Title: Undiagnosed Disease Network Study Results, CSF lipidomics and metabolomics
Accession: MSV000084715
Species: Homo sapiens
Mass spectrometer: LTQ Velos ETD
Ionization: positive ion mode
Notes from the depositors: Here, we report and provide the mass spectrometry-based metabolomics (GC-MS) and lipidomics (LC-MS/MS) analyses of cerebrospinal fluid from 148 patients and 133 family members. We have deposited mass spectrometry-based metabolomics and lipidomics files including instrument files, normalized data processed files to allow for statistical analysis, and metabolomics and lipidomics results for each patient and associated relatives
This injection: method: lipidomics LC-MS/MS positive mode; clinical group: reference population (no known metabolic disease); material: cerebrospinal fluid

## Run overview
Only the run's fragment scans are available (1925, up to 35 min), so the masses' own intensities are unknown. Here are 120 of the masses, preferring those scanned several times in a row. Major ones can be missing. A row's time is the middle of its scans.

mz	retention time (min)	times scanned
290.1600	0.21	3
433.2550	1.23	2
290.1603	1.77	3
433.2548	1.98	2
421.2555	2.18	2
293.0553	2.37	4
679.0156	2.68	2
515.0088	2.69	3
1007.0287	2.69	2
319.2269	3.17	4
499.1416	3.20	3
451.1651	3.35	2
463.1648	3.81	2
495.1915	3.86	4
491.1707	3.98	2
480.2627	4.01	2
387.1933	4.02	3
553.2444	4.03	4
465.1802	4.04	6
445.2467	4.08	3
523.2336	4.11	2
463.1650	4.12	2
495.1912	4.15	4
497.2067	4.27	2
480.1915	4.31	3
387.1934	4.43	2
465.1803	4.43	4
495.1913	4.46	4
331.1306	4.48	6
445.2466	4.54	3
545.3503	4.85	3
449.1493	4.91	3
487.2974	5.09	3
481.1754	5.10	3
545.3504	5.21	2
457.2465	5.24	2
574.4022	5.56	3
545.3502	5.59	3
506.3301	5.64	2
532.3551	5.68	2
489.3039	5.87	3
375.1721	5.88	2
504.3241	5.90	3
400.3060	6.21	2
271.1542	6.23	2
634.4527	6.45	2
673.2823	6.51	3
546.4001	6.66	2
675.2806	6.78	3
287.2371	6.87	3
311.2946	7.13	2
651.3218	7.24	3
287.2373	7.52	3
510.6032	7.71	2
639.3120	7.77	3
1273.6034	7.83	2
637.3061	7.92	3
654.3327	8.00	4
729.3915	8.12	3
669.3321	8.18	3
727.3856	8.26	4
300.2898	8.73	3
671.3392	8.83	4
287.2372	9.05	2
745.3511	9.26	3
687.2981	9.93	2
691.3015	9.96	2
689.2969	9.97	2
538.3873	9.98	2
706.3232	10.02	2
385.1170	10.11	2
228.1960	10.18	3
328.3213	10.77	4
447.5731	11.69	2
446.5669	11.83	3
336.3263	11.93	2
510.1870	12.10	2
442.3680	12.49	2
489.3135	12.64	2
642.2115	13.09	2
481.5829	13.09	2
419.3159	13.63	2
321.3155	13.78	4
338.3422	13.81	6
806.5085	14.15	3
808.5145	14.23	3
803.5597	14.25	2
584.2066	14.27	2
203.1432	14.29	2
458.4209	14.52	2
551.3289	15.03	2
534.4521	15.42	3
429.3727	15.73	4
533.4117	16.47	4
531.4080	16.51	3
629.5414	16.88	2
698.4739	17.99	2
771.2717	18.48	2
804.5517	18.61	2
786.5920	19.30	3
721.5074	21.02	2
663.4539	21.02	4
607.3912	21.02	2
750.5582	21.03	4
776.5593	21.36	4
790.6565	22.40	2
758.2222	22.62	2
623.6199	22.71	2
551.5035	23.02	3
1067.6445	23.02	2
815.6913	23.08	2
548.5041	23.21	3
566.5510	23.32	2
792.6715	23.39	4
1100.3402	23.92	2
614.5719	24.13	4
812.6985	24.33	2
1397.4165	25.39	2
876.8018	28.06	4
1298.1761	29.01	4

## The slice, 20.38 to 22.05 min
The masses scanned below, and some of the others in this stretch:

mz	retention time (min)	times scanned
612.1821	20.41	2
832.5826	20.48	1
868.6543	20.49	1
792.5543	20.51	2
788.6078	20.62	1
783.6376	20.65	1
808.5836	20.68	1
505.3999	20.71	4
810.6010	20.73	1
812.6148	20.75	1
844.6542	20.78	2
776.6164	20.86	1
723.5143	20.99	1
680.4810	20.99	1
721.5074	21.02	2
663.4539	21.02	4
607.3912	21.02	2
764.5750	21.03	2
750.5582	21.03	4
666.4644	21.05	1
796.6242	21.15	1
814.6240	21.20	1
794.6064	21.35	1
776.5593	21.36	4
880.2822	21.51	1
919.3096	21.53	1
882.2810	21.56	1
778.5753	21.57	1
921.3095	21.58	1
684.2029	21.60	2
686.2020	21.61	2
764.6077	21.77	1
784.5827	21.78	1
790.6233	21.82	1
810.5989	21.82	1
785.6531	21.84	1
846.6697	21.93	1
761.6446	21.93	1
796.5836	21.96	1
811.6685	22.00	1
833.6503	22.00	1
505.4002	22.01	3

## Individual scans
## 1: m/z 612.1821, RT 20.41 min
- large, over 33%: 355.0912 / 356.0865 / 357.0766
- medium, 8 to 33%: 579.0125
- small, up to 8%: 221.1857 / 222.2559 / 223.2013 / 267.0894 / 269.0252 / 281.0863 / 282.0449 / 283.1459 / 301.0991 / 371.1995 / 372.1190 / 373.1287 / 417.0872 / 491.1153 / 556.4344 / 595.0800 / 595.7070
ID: Likely siloxane background ion. This scan alone may not settle the call.

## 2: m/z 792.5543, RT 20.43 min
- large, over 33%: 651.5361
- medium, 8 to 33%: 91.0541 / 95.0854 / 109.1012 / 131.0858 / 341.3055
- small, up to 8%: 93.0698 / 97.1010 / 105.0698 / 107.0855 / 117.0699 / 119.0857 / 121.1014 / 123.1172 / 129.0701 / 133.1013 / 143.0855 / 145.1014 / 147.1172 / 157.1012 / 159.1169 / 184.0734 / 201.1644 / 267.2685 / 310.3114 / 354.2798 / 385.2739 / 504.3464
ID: [M+H]+ of PE 40:6, C45H78NO8P (rule-based lipid annotation).
Peak formulas, by exact mass: 91.0541: C7H7+; 93.0698: C7H9+; 95.0854: C7H11+; 97.1010: C7H13+; 105.0698: C8H9+; 107.0855: C8H11+; 109.1012: C8H13+; 117.0699: C9H9+; 119.0857: C9H11+; 131.0858: C10H11+; 133.1013: C10H13+; 145.1014: C11H13+; 267.2685: C18H35O+; 341.3055: C21H41O3+; 354.2798: C24H36NO+; 385.2739: C25H37O3+; 651.5361: C43H71O4+

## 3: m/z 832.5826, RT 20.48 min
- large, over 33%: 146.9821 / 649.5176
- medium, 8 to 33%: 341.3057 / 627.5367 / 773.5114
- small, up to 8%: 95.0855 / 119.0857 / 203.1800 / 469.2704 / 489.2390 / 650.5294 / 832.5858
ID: A weak lead: PC 38:4, C46H84NO8P, [M+Na]+.
Peak formulas, by exact mass: 146.9821: C2H5NaO4P+; 341.3057: C21H41O3+; 489.2390: C25H39NaO6P+; 627.5367: C41H71O4+; 773.5114: C43H75NaO8P+ loss of C3H9N; 832.5858: precursor

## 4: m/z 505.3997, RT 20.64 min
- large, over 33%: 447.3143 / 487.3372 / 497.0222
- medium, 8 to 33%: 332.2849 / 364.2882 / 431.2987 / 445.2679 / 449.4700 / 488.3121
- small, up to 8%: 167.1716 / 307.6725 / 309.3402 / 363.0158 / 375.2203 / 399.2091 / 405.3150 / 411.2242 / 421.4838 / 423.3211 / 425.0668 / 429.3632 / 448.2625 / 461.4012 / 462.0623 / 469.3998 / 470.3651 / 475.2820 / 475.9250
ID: Ion formula probably C30H53N2O4+. This scan alone may not settle the call.

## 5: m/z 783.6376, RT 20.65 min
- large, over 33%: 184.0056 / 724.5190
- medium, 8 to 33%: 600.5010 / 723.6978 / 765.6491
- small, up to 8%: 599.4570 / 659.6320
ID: Ion formula probably C45H88N2O6P+. This scan alone may not settle the call. Some main peaks are unassigned, so the spectrum may be mixed.

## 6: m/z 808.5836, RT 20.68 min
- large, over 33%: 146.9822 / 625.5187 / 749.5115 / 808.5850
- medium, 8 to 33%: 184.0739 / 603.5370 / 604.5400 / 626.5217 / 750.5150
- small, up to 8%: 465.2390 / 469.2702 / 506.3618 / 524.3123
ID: The ion is C44H84NNaO8P+. Class: Glycerophospholipids.
Peak formulas, by exact mass: 146.9822: C2H5NaO4P+; 603.5370: C39H71O4+; 749.5115: C41H75NaO8P+ loss of C3H9N; 808.5850: precursor

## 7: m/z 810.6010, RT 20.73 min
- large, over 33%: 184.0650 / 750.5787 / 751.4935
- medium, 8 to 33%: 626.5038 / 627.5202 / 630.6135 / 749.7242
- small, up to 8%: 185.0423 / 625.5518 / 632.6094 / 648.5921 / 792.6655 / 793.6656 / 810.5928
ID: Probably PC 38:4, C46H84NO8P, as [M+H]+.
Peak formulas, by exact mass: 648.5921: C41H78NO4+; 750.5787: C44H81NO6P+ loss of C2H4O2; 810.5928: precursor

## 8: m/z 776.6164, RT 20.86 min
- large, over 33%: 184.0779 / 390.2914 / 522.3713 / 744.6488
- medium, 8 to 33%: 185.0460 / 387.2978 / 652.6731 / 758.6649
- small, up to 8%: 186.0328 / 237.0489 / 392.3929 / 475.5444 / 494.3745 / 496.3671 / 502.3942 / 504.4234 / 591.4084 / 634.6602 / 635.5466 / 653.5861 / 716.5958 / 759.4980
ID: Ion formula probably C43H87NO8P+.

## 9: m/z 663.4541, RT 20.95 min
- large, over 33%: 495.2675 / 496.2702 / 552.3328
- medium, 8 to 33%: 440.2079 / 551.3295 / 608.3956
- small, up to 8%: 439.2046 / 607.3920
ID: Tentatively Tris(2,4-di-tert-butylphenyl)phosphate, CC(C)(C)c1ccc(OP(=O)(Oc2ccc(C(C)(C)C)cc2C(C)(C)C)Oc2ccc(C(C)(C)C)cc2C(C)(C)C)c(C(C)(C)C)c1 (C42H63O4P, [M+H]+).

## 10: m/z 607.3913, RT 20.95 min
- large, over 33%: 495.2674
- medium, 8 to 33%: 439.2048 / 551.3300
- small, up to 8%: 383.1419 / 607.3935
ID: Likely formula C38H55O4P ([M+H]+, ion C38H56O4P+).
Peak formulas, by exact mass: 439.2048: C26H32O4P+; 495.2674: C30H40O4P+; 551.3300: C34H48O4P+ loss of C4H8; 607.3935: precursor
Structure candidates for C38H55O4P [M+H]+, most likely first: CC(C)(C)c1ccc(OP(=O)(Oc2ccc(C(C)(C)C)cc2C(C)(C)C)Oc2ccc(C(C)(C)C)cc2C(C)(C)C)cc1 (in silico): 0.16; (2-tert-butylphenyl) bis(2,4-ditert-butylphenyl) phosphate, CC(C)(C)c1ccc(OP(=O)(Oc2ccccc2C(C)(C)C)Oc2ccc(C(C)(C)C)cc2C(C)(C)C)c(C(C)(C)C)c1: 0.04; none of these: 0.80

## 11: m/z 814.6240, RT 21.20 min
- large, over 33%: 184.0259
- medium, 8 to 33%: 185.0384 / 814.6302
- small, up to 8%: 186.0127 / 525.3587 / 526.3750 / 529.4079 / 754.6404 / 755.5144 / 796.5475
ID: Ion formula probably C46H87NO8P+. The selected precursor is its M+2 isotope peak.

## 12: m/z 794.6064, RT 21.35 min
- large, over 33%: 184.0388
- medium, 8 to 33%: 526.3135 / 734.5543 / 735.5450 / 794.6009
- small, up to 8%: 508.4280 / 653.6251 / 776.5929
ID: Likely formula C46H84NO7P ([M+H]+, ion C46H85NO7P+).
Peak formulas, by exact mass: 184.0388: C11H6NO2+; 794.6009: precursor

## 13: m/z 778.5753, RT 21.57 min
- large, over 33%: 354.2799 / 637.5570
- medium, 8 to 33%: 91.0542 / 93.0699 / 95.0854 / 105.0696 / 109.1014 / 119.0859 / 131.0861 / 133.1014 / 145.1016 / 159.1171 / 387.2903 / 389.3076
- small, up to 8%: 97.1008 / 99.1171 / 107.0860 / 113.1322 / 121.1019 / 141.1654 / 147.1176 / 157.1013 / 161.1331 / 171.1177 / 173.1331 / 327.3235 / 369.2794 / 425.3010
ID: Likely formula C45H80NO7P ([M+H]+, ion C45H81NO7P+). Class: Glycerophospholipids.
Peak formulas, by exact mass: 91.0542: C7H7+; 93.0699: C7H9+; 95.0854: C7H11+; 97.1008: C7H13+; 99.1171: C7H15+; 105.0696: C8H9+; 107.0860: C8H11+; 109.1014: C8H13+; 113.1322: C8H17+; 119.0859: C9H11+; 121.1019: C9H13+; 131.0861: C10H11+; 133.1014: C10H13+; 145.1016: C11H13+; 147.1176: C11H15+; 157.1013: C12H13+; 159.1171: C12H15+; 161.1331: C12H17+; 171.1177: C13H15+; 173.1331: C13H17+; 354.2799: C24H36NO+; 369.2794: C25H37O2+; 387.2903: C25H39O3+; 637.5570: C43H73O3+

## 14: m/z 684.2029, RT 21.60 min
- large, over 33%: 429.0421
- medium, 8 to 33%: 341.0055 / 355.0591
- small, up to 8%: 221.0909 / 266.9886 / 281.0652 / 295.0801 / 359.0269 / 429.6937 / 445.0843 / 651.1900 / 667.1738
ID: Likely siloxane background ion. This scan alone may not settle the call.

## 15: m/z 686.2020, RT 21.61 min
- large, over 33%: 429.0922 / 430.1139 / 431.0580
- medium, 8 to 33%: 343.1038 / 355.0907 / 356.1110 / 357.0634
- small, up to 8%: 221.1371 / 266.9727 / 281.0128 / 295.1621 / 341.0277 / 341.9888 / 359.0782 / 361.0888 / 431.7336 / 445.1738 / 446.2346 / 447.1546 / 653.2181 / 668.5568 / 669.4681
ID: Likely siloxane background ion. This scan alone may not settle the call.

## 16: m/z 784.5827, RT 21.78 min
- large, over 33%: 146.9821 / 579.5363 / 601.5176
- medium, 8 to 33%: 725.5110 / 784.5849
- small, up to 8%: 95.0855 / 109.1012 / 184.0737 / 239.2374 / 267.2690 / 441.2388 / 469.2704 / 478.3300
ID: Ion formula probably C42H84NNaO8P+.
Peak formulas, by exact mass: 146.9821: C2H5NaO4P+; 441.2388: C21H39NaO6P+; 579.5363: C37H71O4+; 601.5176: C37H70NaO4+; 725.5110: C39H75NaO8P+ loss of C3H9N; 784.5849: precursor

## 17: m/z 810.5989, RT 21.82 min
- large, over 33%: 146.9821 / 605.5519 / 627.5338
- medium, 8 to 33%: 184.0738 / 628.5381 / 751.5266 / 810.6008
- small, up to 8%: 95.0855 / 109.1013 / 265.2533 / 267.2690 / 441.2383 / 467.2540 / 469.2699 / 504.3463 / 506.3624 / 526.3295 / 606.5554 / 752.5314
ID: The ion is C44H86NNaO8P+. This scan alone may not settle the call.
Peak formulas, by exact mass: 146.9821: C2H5NaO4P+; 467.2540: C23H41NaO6P+; 605.5519: C39H73O4+; 751.5266: C41H77NaO8P+ loss of C3H9N; 810.6008: precursor

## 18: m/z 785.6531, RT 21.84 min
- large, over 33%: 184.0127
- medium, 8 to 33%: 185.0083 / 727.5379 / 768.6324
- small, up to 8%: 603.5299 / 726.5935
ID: Ion formula probably C45H90N2O6P+.

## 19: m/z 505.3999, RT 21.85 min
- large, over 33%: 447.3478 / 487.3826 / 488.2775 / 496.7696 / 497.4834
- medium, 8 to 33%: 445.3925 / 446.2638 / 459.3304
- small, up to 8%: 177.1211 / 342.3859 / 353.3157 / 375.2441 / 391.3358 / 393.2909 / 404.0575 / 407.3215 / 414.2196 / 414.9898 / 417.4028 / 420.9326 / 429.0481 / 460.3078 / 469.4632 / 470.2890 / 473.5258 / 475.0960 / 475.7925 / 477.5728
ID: Ion formula probably C30H53N2O4+.

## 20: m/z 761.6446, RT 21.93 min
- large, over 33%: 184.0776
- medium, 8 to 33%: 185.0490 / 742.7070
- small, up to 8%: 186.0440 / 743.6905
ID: Ion formula probably C43H88N2O6P+. The selected precursor is its M+2 isotope peak.

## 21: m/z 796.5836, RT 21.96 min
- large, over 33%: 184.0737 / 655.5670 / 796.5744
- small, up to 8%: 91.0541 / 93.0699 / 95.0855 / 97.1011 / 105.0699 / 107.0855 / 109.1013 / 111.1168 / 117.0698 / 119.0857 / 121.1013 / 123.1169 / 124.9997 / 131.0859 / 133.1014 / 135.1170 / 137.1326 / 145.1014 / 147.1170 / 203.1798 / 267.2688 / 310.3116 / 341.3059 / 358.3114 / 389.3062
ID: The ion is C45H83NO8P+. Class: Glycerophospholipids.
Peak formulas, by exact mass: 91.0541: C7H7+; 95.0855: C7H11+; 119.0857: C9H11+; 184.0737: C5H15NO4P+; 203.1798: C15H23+; 341.3059: C21H41O3+; 358.3114: C24H40NO+; 655.5670: C43H75O4+

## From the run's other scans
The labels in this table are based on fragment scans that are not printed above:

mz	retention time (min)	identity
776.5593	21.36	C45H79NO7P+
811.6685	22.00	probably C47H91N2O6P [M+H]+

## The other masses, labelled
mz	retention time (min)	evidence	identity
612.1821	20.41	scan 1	probably a siloxane background ion
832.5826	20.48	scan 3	tentatively PC 38:4, C46H84NO8P [M+Na]+
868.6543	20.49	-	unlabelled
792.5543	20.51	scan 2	PE 40:6, C45H78NO8P [M+H]+
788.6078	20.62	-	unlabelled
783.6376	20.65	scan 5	tentatively C45H88N2O6P+ (the spectrum may be mixed)
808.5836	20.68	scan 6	C44H84NNaO8P+
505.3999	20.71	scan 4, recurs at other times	tentatively C30H53N2O4+ (perhaps background, or a peak's tail)
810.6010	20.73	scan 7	likely PC 38:4, C46H84NO8P [M+H]+
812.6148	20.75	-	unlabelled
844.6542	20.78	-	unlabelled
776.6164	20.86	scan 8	tentatively C43H87NO8P+
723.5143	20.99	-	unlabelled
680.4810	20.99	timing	probably [M+NH4]+ of the molecule that gives 663.4539 (tentatively Tris(2,4-di-tert-butylphenyl)phosphate), usually a lab contaminant
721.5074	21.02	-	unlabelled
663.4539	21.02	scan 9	tentatively Tris(2,4-di-tert-butylphenyl)phosphate, C42H63O4P [M+H]+, usually a lab contaminant
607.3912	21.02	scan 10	probably C38H55O4P [M+H]+
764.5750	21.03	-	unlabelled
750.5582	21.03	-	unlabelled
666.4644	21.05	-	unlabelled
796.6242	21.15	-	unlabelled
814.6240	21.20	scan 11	perhaps an isotope peak of C46H87NO8P+
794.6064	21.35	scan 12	probably C46H84NO7P [M+H]+
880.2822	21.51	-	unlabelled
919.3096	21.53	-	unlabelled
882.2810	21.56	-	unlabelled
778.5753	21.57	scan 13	probably C45H80NO7P [M+H]+
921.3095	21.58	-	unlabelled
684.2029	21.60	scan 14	probably a siloxane background ion
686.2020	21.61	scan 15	probably a siloxane background ion
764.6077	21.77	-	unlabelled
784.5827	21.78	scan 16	tentatively C42H84NNaO8P+
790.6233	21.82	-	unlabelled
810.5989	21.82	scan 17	probably C44H86NNaO8P+
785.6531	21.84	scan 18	tentatively C45H90N2O6P+
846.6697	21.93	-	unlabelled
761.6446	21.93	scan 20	perhaps an isotope peak of C43H88N2O6P+
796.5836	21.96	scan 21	C45H83NO8P+
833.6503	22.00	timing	probably [M+Na]+ of the molecule that gives 811.6685 (C47H91N2O6P)
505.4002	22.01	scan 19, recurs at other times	tentatively C30H53N2O4+ (perhaps background, or a peak's tail)

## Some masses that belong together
- At 21.02 min, 2 masses probably come from one molecule, tentatively Tris(2,4-di-tert-butylphenyl)phosphate (C42H63O4P), usually a lab contaminant: 663.4539 [M+H]+ and 680.4810 [M+NH4]+.
- At 22.00 min, 2 masses probably come from one molecule, C47H91N2O6P: 811.6685 [M+H]+ and 833.6503 [M+Na]+.